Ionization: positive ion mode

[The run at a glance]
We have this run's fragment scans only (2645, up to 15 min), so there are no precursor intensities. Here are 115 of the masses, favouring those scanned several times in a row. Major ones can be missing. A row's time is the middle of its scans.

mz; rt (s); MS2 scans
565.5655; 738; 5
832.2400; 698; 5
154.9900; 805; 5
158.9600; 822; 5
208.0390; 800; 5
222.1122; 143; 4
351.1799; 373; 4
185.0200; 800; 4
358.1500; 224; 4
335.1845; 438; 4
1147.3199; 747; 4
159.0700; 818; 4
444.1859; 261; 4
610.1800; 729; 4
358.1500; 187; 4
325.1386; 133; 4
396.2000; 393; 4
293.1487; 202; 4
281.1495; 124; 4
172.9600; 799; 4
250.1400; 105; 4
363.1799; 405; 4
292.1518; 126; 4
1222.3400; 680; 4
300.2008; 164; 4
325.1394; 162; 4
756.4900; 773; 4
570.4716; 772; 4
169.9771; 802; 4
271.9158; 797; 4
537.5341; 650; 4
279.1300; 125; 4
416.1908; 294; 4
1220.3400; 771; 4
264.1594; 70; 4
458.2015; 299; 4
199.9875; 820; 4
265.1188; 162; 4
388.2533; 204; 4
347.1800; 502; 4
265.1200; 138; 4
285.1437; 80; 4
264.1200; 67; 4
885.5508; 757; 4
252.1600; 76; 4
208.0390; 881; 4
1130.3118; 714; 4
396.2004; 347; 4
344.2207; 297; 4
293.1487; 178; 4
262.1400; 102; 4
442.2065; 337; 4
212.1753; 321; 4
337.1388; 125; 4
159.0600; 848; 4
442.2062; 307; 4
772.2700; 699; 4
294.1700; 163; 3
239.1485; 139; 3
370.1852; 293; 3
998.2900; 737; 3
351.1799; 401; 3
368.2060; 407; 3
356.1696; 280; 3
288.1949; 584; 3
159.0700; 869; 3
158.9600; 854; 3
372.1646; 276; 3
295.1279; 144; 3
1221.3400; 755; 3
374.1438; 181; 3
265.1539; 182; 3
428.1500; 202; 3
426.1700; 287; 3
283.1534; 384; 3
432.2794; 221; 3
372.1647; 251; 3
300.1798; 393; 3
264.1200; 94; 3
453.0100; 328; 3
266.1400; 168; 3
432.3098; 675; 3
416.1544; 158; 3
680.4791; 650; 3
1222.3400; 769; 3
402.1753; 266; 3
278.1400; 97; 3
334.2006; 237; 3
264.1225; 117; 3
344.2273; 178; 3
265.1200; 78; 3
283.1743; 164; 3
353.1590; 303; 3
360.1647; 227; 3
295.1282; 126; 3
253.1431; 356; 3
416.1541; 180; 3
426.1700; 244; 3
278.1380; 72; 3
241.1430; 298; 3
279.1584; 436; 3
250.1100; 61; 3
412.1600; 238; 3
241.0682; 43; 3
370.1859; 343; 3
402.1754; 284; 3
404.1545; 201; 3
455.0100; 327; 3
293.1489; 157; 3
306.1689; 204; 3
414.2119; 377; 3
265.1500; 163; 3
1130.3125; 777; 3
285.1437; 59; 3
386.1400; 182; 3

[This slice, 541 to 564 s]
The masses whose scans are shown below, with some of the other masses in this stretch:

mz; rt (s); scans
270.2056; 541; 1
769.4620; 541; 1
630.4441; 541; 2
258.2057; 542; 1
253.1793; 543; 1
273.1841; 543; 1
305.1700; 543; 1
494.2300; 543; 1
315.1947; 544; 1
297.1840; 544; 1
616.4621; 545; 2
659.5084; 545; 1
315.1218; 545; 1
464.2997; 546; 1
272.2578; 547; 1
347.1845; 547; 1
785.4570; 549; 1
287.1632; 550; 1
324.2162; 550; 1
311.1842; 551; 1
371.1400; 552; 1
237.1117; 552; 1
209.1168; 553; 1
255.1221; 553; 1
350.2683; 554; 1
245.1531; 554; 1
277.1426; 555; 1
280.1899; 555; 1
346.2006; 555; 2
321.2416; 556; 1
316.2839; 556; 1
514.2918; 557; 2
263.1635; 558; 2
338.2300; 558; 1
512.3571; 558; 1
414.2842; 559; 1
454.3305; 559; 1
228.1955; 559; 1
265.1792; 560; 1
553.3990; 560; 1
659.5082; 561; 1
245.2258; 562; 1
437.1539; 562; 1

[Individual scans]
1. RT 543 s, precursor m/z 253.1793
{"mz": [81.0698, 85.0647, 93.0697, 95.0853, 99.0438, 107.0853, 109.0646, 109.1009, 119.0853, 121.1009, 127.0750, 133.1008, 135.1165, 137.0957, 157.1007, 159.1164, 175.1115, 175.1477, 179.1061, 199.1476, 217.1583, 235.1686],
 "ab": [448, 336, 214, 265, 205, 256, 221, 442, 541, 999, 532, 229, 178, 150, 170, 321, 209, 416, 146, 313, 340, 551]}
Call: The ion is C15H25O3+. (p = 1.00).
Peaks:
  m/z 235.1686 C15H23O2+ loss of H2O
  m/z 217.1583 C15H21O+ loss of 2 H2O
  m/z 199.1476 C15H19+ loss of 3 H2O
  m/z 179.1061 C11H15O2+ loss of C4H10O
  m/z 175.1477 C13H19+ loss of C2H6O3
  m/z 175.1115 C12H15O+
  m/z 159.1164 C12H15+
  m/z 157.1007 C12H13+
  m/z 137.0957 C9H13O+
  m/z 135.1165 C10H15+
  m/z 127.0750 C7H11O2+
  m/z 119.0853 C9H11+
  m/z 109.1009 C8H13+
  m/z 109.0646 C7H9O+
  m/z 107.0853 C8H11+
  m/z 99.0438 C5H7O2+
  m/z 95.0853 C7H11+
  m/z 93.0697 C7H9+
  m/z 85.0647 C5H9O+
  m/z 81.0698 C6H9+

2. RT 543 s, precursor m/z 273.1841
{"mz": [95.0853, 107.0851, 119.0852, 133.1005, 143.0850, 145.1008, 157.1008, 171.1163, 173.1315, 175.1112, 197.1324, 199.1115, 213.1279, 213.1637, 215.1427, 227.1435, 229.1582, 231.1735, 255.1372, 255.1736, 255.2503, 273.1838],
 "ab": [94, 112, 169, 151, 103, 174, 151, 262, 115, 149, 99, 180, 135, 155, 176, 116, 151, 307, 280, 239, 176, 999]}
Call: The ion is C18H25O2+. (p = 1.00).
Peaks:
  m/z 273.1838 precursor
  m/z 255.1736 C18H23O+ loss of H2O
  m/z 231.1735 C16H23O+ loss of C2H2O
  m/z 229.1582 C16H21O+ loss of C2H4O
  m/z 215.1427 C15H19O+ loss of C3H6O
  m/z 213.1637 C16H21+ loss of C2H4O2
  m/z 199.1115 C14H15O+ loss of C4H10O
  m/z 197.1324 C15H17+ loss of C3H8O2
  m/z 175.1112 C12H15O+ loss of C6H10O
  m/z 173.1315 C13H17+
  m/z 171.1163 C13H15+
  m/z 157.1008 C12H13+
  m/z 143.0850 C11H11+
  m/z 119.0852 C9H11+
  m/z 107.0851 C8H11+
  m/z 95.0853 C7H11+

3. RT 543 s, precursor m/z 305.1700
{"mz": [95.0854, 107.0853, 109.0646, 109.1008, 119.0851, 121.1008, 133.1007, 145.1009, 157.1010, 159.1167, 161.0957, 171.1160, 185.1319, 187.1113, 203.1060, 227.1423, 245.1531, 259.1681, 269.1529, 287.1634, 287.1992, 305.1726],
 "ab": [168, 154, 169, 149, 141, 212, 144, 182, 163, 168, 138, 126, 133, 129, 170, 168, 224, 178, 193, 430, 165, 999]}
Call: Small ions: 159.1167 C12H15+, 157.1010 C12H13+, 119.0851 C9H11+, 109.1008 C8H13+, 109.0646 C7H9O+, 107.0853 C8H11+, 95.0854 C7H11+. No confident formula. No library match.

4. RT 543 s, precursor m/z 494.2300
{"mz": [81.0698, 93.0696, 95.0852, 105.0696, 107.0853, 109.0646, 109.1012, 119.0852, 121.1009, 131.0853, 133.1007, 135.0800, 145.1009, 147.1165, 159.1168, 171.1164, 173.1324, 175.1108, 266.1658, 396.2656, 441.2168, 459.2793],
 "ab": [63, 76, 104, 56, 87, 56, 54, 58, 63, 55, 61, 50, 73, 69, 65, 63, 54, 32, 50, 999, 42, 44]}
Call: Small ions: 173.1324 C13H17+, 171.1164 C13H15+, 159.1168 C12H15+, 147.1165 C11H15+, 135.0800 C9H11O+, 131.0853 C10H11+, 119.0852 C9H11+, 109.1012 C8H13+, 109.0646 C7H9O+, 107.0853 C8H11+, 105.0696 C8H9+, 95.0852 C7H11+, 93.0696 C7H9+, 81.0698 C6H9+. No confident formula. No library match.

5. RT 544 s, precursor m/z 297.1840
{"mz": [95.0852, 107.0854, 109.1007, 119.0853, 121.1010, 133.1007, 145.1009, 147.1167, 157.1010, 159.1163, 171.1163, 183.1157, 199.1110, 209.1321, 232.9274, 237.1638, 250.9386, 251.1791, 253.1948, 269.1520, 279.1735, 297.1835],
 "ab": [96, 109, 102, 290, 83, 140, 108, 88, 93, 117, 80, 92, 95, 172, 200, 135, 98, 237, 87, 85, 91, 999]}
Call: The ion is C20H25O2+. (p = 1.00).
Peaks:
  m/z 297.1835 precursor
  m/z 279.1735 C20H23O+ loss of H2O
  m/z 269.1520 C18H21O2+ loss of C2H4
  m/z 253.1948 C19H25+ loss of CO2
  m/z 251.1791 C19H23+ loss of CH2O2
  m/z 237.1638 C18H21+ loss of C2H4O2
  m/z 209.1321 C16H17+ loss of C4H8O2
  m/z 199.1110 C14H15O+ loss of C6H10O
  m/z 183.1157 C14H15+
  m/z 171.1163 C13H15+
  m/z 159.1163 C12H15+
  m/z 157.1010 C12H13+
  m/z 147.1167 C11H15+
  m/z 119.0853 C9H11+
  m/z 109.1007 C8H13+
  m/z 107.0854 C8H11+
  m/z 95.0852 C7H11+

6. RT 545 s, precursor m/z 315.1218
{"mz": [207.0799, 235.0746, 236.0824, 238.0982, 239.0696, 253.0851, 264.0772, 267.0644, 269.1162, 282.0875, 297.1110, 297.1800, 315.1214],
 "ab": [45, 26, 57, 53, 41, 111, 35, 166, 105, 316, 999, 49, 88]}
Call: Likely formula C18H18O5 ([M+H]+, ion C18H19O5+). (p = 0.98).
Peaks:
  m/z 315.1214 precursor
  m/z 297.1110 C18H17O4+ loss of H2O
  m/z 282.0875 C17H14O4+•
  m/z 269.1162 C17H17O3+ loss of CH2O2
  m/z 267.0644 C16H11O4+
  m/z 253.0851 C16H13O3+ loss of C2H6O2
  m/z 239.0696 C15H11O3+ loss of C3H8O2
  m/z 207.0799 C15H11O+

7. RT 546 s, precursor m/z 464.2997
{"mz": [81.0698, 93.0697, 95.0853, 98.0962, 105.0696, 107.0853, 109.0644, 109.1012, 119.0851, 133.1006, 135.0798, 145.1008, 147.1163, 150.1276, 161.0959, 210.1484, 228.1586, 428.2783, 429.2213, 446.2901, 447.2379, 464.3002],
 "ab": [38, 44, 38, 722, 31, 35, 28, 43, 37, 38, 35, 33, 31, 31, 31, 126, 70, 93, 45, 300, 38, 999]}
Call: The ion is C26H42NO6+. (p = 0.97).
Peaks:
  m/z 464.3002 precursor
  m/z 446.2901 C26H40NO5+ loss of H2O
  m/z 428.2783 C26H38NO4+ loss of 2 H2O
  m/z 228.1586 C12H22NO3+
  m/z 210.1484 C12H20NO2+
  m/z 161.0959 C11H13O+
  m/z 150.1276 C10H16N+
  m/z 147.1163 C11H15+
  m/z 135.0798 C9H11O+
  m/z 119.0851 C9H11+
  m/z 109.1012 C8H13+
  m/z 107.0853 C8H11+
  m/z 105.0696 C8H9+
  m/z 98.0962 C6H12N+
  m/z 95.0853 C7H11+
  m/z 93.0697 C7H9+
  m/z 81.0698 C6H9+

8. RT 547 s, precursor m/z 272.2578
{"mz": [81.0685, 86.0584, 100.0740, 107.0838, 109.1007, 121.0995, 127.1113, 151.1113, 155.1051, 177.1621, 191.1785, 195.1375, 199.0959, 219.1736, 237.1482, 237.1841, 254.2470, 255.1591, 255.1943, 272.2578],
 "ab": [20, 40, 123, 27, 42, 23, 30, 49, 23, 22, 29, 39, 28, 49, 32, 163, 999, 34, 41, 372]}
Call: Likely formula C16H33NO2 ([M+H]+, ion C16H34NO2+). This scan alone may not settle the call. (p = 0.91).
Peaks:
  m/z 272.2578 precursor
  m/z 254.2470 C16H32NO+ loss of H2O
  m/z 109.1007 C8H13+

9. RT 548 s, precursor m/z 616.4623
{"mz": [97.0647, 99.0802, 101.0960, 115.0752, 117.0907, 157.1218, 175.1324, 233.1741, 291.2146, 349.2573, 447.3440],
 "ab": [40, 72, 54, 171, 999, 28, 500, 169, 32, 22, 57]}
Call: [M+NH4]+ of C30H62O11: PPG (10), CC(O)COC(C)COC(C)COC(C)COC(C)COC(C)COC(C)COC(C)COC(C)COC(C)CO, or an isomer much like it. (p = 0.95). Likely class: Organooxygen compounds.
Candidates for C30H62O11 [M+NH4]+, with the chance of each:
  PPG (10), CC(O)COC(C)COC(C)COC(C)COC(C)COC(C)COC(C)COC(C)COC(C)COC(C)CO, p=0.48
  CC(O)COC(C)COC(C)COC(C)COC(C)COCC(C)OCC(C)OCC(C)OCC(C)OCC(C)O, p=0.10
  none of these, p=0.42
Peaks:
  m/z 233.1741 C12H25O4+
  m/z 175.1324 C9H19O3+
  m/z 117.0907 C6H13O2+
  m/z 115.0752 C6H11O2+
  m/z 101.0960 C6H13O+
  m/z 99.0802 C6H11O+

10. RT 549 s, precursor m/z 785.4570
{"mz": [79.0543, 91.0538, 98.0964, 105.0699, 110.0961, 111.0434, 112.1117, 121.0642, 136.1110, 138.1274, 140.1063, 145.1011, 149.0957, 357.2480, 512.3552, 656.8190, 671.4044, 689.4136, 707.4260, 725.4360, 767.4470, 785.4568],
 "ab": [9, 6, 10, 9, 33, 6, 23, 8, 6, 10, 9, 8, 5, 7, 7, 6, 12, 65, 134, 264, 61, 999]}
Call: Mass differences fit H2O to 767.4470, C2H4O2 to 725.4360. Small ions: 112.1117 C7H14N+, 110.0961 C7H12N+. No confident formula. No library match.

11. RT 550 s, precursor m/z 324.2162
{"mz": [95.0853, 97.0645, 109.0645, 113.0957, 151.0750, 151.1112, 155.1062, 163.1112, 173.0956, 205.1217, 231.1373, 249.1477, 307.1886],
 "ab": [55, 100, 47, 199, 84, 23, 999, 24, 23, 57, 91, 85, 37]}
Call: The ion is C18H30NO4+. (p = 1.00).
Peaks:
  m/z 249.1477 C15H21O3+ loss of C3H9NO
  m/z 231.1373 C15H19O2+
  m/z 205.1217 C13H17O2+
  m/z 155.1062 C9H15O2+
  m/z 151.0750 C9H11O2+
  m/z 113.0957 C7H13O+
  m/z 109.0645 C7H9O+
  m/z 97.0645 C6H9O+
  m/z 95.0853 C7H11+

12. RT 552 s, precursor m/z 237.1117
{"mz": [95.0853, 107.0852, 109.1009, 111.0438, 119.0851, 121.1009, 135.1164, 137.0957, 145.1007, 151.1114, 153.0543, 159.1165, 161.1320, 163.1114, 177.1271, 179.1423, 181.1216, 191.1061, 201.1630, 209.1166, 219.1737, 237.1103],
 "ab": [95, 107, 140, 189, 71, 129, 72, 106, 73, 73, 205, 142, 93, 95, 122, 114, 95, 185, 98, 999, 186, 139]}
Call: The ion is C13H17O4+. (p = 0.99).
Peaks:
  m/z 237.1103 precursor
  m/z 209.1166 C12H17O3+ loss of CO
  m/z 191.1061 C12H15O2+ loss of CH2O2
  m/z 181.1216 C11H17O2+ loss of C2O2
  m/z 163.1114 C11H15O+ loss of C2H2O3
  m/z 159.1165 C12H15+ loss of CH2O4
  m/z 153.0543 C8H9O3+ loss of C5H8O
  m/z 151.1114 C10H15O+ loss of C3H2O3
  m/z 137.0957 C9H13O+
  m/z 135.1164 C10H15+
  m/z 119.0851 C9H11+
  m/z 111.0438 C6H7O2+
  m/z 109.1009 C8H13+
  m/z 107.0852 C8H11+
  m/z 95.0853 C7H11+

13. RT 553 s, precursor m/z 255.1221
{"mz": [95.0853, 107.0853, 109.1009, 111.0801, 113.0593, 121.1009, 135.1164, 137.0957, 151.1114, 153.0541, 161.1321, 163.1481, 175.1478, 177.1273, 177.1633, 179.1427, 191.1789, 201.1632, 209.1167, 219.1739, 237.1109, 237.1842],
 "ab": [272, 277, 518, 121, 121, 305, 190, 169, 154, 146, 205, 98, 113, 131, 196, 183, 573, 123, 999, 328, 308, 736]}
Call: Likely formula C13H18O5 ([M+H]+, ion C13H19O5+). (p = 0.97).
Peaks:
  m/z 237.1109 C13H17O4+ loss of H2O
  m/z 209.1167 C12H17O3+ loss of CH2O2
  m/z 177.1273 C12H17O+ loss of CH2O4
  m/z 153.0541 C8H9O3+
  m/z 151.1114 C10H15O+
  m/z 137.0957 C9H13O+
  m/z 135.1164 C10H15+
  m/z 113.0593 C6H9O2+
  m/z 111.0801 C7H11O+
  m/z 109.1009 C8H13+
  m/z 107.0853 C8H11+
  m/z 95.0853 C7H11+

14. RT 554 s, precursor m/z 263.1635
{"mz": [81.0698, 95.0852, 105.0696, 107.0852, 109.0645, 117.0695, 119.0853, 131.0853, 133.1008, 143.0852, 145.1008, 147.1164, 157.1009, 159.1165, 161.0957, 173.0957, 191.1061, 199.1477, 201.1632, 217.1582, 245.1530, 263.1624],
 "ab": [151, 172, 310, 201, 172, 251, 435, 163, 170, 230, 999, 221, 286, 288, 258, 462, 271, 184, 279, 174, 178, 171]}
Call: The ion is C16H23O3+. (p = 1.00).
Peaks:
  m/z 263.1624 precursor
  m/z 245.1530 C16H21O2+ loss of H2O
  m/z 217.1582 C15H21O+ loss of CH2O2
  m/z 201.1632 C15H21+ loss of CH2O3
  m/z 199.1477 C15H19+ loss of CH2O2 + H2O
  m/z 191.1061 C12H15O2+ loss of C4H8O
  m/z 173.0957 C12H13O+ loss of C4H10O2
  m/z 161.0957 C11H13O+
  m/z 159.1165 C12H15+
  m/z 157.1009 C12H13+
  m/z 147.1164 C11H15+
  m/z 143.0852 C11H11+
  m/z 131.0853 C10H11+
  m/z 119.0853 C9H11+
  m/z 117.0695 C9H9+
  m/z 109.0645 C7H9O+
  m/z 107.0852 C8H11+
  m/z 105.0696 C8H9+
  m/z 95.0852 C7H11+
  m/z 81.0698 C6H9+

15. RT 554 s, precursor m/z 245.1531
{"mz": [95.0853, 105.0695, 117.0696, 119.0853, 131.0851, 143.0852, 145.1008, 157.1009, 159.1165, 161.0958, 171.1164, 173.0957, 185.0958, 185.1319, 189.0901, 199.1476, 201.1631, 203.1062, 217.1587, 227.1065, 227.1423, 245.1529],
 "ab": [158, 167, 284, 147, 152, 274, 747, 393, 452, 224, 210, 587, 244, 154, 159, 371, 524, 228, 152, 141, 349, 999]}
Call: The ion is C16H21O2+. (p = 1.00).
Peaks:
  m/z 245.1529 precursor
  m/z 227.1423 C16H19O+ loss of H2O
  m/z 217.1587 C15H21O+ loss of CO
  m/z 203.1062 C13H15O2+ loss of C3H6
  m/z 201.1631 C15H21+ loss of CO2
  m/z 199.1476 C15H19+ loss of CH2O2
  m/z 189.0901 C12H13O2+ loss of C4H8
  m/z 185.1319 C14H17+ loss of C2H4O2
  m/z 185.0958 C13H13O+ loss of C3H8O
  m/z 173.0957 C12H13O+ loss of C4H8O
  m/z 171.1164 C13H15+ loss of C3H6O2
  m/z 161.0958 C11H13O+ loss of C5H8O
  m/z 159.1165 C12H15+ loss of C4H6O2
  m/z 157.1009 C12H13+ loss of C4H8O2
  m/z 143.0852 C11H11+
  m/z 131.0851 C10H11+
  m/z 119.0853 C9H11+
  m/z 117.0696 C9H9+
  m/z 105.0695 C8H9+
  m/z 95.0853 C7H11+

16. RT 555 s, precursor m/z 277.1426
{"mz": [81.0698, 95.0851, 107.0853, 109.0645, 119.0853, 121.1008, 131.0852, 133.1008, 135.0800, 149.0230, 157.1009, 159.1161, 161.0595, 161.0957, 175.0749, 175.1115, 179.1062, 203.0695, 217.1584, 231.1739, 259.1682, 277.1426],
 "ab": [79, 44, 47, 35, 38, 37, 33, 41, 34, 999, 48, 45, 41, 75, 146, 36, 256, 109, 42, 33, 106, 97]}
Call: The ion is C16H21O4+. (p = 1.00).
Peaks:
  m/z 277.1426 precursor
  m/z 203.0695 C12H11O3+ loss of C4H10O
  m/z 179.1062 C11H15O2+ loss of C5H6O2
  m/z 175.0749 C11H11O2+
  m/z 161.0957 C11H13O+
  m/z 161.0595 C10H9O2+
  m/z 159.1161 C12H15+
  m/z 157.1009 C12H13+
  m/z 149.0230 C8H5O3+
  m/z 107.0853 C8H11+
  m/z 95.0851 C7H11+
  m/z 81.0698 C6H9+

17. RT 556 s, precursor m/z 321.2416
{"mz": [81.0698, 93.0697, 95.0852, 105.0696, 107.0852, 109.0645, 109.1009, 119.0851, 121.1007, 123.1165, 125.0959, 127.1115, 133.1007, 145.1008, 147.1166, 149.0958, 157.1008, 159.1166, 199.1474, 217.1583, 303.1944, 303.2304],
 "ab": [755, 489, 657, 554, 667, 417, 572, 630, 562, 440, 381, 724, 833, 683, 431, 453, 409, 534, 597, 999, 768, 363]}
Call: Likely formula C20H32O3 ([M+H]+, ion C20H33O3+). (p = 0.92).
Peaks:
  m/z 303.2304 C20H31O2+ loss of H2O
  m/z 217.1583 C15H21O+
  m/z 159.1166 C12H15+
  m/z 157.1008 C12H13+
  m/z 149.0958 C10H13O+
  m/z 147.1166 C11H15+
  m/z 127.1115 C8H15O+
  m/z 125.0959 C8H13O+
  m/z 123.1165 C9H15+
  m/z 119.0851 C9H11+
  m/z 109.1009 C8H13+
  m/z 109.0645 C7H9O+
  m/z 107.0852 C8H11+
  m/z 105.0696 C8H9+
  m/z 95.0852 C7H11+
  m/z 93.0697 C7H9+
  m/z 81.0698 C6H9+

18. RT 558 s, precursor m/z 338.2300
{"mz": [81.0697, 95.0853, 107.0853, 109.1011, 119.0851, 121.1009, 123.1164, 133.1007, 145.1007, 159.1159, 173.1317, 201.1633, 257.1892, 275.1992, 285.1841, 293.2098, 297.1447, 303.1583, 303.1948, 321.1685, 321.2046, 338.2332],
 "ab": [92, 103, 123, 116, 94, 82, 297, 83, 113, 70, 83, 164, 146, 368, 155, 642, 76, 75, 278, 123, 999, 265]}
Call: Likely formula C19H28O4 ([M+NH4]+, ion C19H32NO4+). (p = 0.96).
Peaks:
  m/z 338.2332 precursor
  m/z 321.2046 C19H29O4+ loss of NH3
  m/z 303.1948 C19H27O3+ loss of H2O + NH3
  m/z 293.2098 C18H29O3+ loss of CH3NO
  m/z 285.1841 C19H25O2+ loss of 2 H2O + NH3
  m/z 275.1992 C18H27O2+ loss of CH5NO2
  m/z 257.1892 C18H25O+
  m/z 201.1633 C15H21+
  m/z 173.1317 C13H17+
  m/z 159.1159 C12H15+
  m/z 123.1164 C9H15+
  m/z 119.0851 C9H11+
  m/z 109.1011 C8H13+
  m/z 107.0853 C8H11+
  m/z 95.0853 C7H11+
  m/z 81.0697 C6H9+

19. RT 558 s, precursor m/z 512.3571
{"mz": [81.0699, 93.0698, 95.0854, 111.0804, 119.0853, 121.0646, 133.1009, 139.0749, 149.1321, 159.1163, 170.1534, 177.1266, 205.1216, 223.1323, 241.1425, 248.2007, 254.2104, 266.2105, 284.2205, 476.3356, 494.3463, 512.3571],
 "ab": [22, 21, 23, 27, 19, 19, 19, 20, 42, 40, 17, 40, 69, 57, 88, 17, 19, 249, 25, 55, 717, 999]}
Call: Likely formula C28H49NO7 ([M+H]+, ion C28H50NO7+). (p = 0.86).
Peaks:
  m/z 512.3571 precursor
  m/z 494.3463 C28H48NO6+ loss of H2O
  m/z 476.3356 C28H46NO5+ loss of 2 H2O
  m/z 266.2105 C16H28NO2+
  m/z 241.1425 C13H21O4+
  m/z 223.1323 C13H19O3+
  m/z 205.1216 C13H17O2+
  m/z 177.1266 C12H17O+
  m/z 159.1163 C12H15+
  m/z 149.1321 C11H17+

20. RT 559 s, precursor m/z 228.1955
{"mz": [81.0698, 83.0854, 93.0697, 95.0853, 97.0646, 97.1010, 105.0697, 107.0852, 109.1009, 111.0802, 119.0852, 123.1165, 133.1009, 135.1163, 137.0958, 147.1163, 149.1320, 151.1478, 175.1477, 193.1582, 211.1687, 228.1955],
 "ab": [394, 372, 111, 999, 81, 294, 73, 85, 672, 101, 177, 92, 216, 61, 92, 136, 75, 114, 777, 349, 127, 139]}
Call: The ion is C13H26NO2+. (p = 1.00).
Peaks:
  m/z 228.1955 precursor
  m/z 211.1687 C13H23O2+ loss of NH3
  m/z 193.1582 C13H21O+ loss of H2O + NH3
  m/z 175.1477 C13H19+ loss of 2 H2O + NH3
  m/z 151.1478 C11H19+ loss of C2H7NO2
  m/z 149.1320 C11H17+
  m/z 147.1163 C11H15+
  m/z 135.1163 C10H15+
  m/z 123.1165 C9H15+
  m/z 119.0852 C9H11+
  m/z 111.0802 C7H11O+
  m/z 109.1009 C8H13+
  m/z 107.0852 C8H11+
  m/z 105.0697 C8H9+
  m/z 97.1010 C7H13+
  m/z 97.0646 C6H9O+
  m/z 95.0853 C7H11+
  m/z 93.0697 C7H9+
  m/z 83.0854 C6H11+
  m/z 81.0698 C6H9+

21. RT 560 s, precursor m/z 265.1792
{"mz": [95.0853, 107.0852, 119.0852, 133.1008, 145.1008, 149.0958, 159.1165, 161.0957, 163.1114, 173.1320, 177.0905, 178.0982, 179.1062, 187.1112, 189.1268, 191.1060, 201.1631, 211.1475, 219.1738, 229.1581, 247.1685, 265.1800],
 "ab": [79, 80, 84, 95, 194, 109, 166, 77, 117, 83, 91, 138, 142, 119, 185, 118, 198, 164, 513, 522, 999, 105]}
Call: Likely formula C16H24O3 ([M+H]+, ion C16H25O3+). (p = 0.90).
Peaks:
  m/z 265.1800 precursor
  m/z 247.1685 C16H23O2+ loss of H2O
  m/z 229.1581 C16H21O+ loss of 2 H2O
  m/z 219.1738 C15H23O+ loss of CH2O2
  m/z 211.1475 C16H19+ loss of 3 H2O
  m/z 201.1631 C15H21+ loss of CH2O2 + H2O
  m/z 191.1060 C12H15O2+ loss of C4H10O
  m/z 189.1268 C13H17O+ loss of C3H8O2
  m/z 187.1112 C13H15O+
  m/z 179.1062 C11H15O2+ loss of C5H10O
  m/z 178.0982 C11H14O2+•
  m/z 177.0905 C11H13O2+ loss of C5H12O
  m/z 173.1320 C13H17+ loss of C3H8O3
  m/z 163.1114 C11H15O+
  m/z 161.0957 C11H13O+
  m/z 159.1165 C12H15+
  m/z 149.0958 C10H13O+
  m/z 119.0852 C9H11+
  m/z 107.0852 C8H11+
  m/z 95.0853 C7H11+

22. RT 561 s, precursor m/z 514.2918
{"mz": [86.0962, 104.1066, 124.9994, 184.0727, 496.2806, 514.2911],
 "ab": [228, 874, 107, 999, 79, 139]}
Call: Level 3: LPC 18:5 | C26H44NO7P | [M+H]+. Double-bond position and branching are not determined.
Peaks:
  m/z 514.2911 precursor
  m/z 496.2806 C26H43NO6P+ loss of H2O
  m/z 184.0727 C5H15NO4P+
  m/z 124.9994 C2H6O4P+
  m/z 104.1066 C5H14NO+
  m/z 86.0962 C5H12N+

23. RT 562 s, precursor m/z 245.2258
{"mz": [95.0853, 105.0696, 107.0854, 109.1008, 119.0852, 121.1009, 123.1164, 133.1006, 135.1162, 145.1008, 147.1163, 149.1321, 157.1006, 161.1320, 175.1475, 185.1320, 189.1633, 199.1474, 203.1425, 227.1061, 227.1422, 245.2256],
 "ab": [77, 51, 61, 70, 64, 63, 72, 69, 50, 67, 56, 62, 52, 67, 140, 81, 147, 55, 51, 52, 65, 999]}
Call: The ion is C18H29+. (p = 0.96).
Peaks:
  m/z 245.2256 precursor
  m/z 189.1633 C14H21+ loss of C4H8
  m/z 175.1475 C13H19+ loss of C5H10
  m/z 161.1320 C12H17+ loss of C6H12
  m/z 149.1321 C11H17+ loss of C7H12
  m/z 147.1163 C11H15+ loss of C7H14
  m/z 135.1162 C10H15+
  m/z 123.1164 C9H15+
  m/z 119.0852 C9H11+
  m/z 109.1008 C8H13+
  m/z 107.0854 C8H11+
  m/z 105.0696 C8H9+
  m/z 95.0853 C7H11+

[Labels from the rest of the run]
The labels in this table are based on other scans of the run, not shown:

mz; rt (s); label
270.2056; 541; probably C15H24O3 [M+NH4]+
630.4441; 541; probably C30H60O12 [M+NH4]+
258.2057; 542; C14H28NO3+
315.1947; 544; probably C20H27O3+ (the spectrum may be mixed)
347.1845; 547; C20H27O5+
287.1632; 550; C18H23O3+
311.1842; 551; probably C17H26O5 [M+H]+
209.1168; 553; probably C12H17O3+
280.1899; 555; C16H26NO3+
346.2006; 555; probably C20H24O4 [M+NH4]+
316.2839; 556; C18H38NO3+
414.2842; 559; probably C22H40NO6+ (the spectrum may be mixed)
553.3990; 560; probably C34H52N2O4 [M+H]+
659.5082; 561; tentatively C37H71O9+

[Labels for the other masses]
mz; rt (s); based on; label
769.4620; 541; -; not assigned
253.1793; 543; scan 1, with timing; probably [M+H]+ of the molecule that gives 270.2056 (C15H24O3)
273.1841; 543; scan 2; C18H25O2+
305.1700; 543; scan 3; not assigned
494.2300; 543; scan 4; not assigned
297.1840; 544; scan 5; C20H25O2+
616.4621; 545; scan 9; PPG (10) or an isomer, C30H62O11 [M+NH4]+, usually a lab contaminant
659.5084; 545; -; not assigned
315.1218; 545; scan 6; probably C18H18O5 [M+H]+
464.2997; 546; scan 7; C26H42NO6+
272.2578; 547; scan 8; probably C16H33NO2 [M+H]+
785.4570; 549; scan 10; not assigned
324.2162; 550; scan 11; C18H30NO4+
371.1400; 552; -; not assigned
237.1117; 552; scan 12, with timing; probably [M+H-H2O]+ of the molecule that gives 255.1221 (C13H18O5)
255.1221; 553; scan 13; probably C13H18O5 [M+H]+
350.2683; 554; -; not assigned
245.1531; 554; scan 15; C16H21O2+
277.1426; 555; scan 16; C16H21O4+
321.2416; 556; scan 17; probably C20H32O3 [M+H]+
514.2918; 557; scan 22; LPC 18:5, C26H44NO7P [M+H]+
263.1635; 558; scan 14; C16H23O3+
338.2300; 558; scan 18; probably C19H28O4 [M+NH4]+
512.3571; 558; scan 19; probably C28H49NO7 [M+H]+
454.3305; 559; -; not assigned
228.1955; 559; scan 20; C13H26NO2+
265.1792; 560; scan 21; probably C16H24O3 [M+H]+
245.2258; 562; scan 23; C18H29+
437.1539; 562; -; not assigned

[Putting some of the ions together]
- At 541 s, 2 masses probably come from one molecule, C15H24O3: 270.2056 [M+NH4]+ and 253.1793 [M+H]+.
- At 553 s, 2 masses probably come from one molecule, C13H18O5: 255.1221 [M+H]+ and 237.1117 [M+H-H2O]+.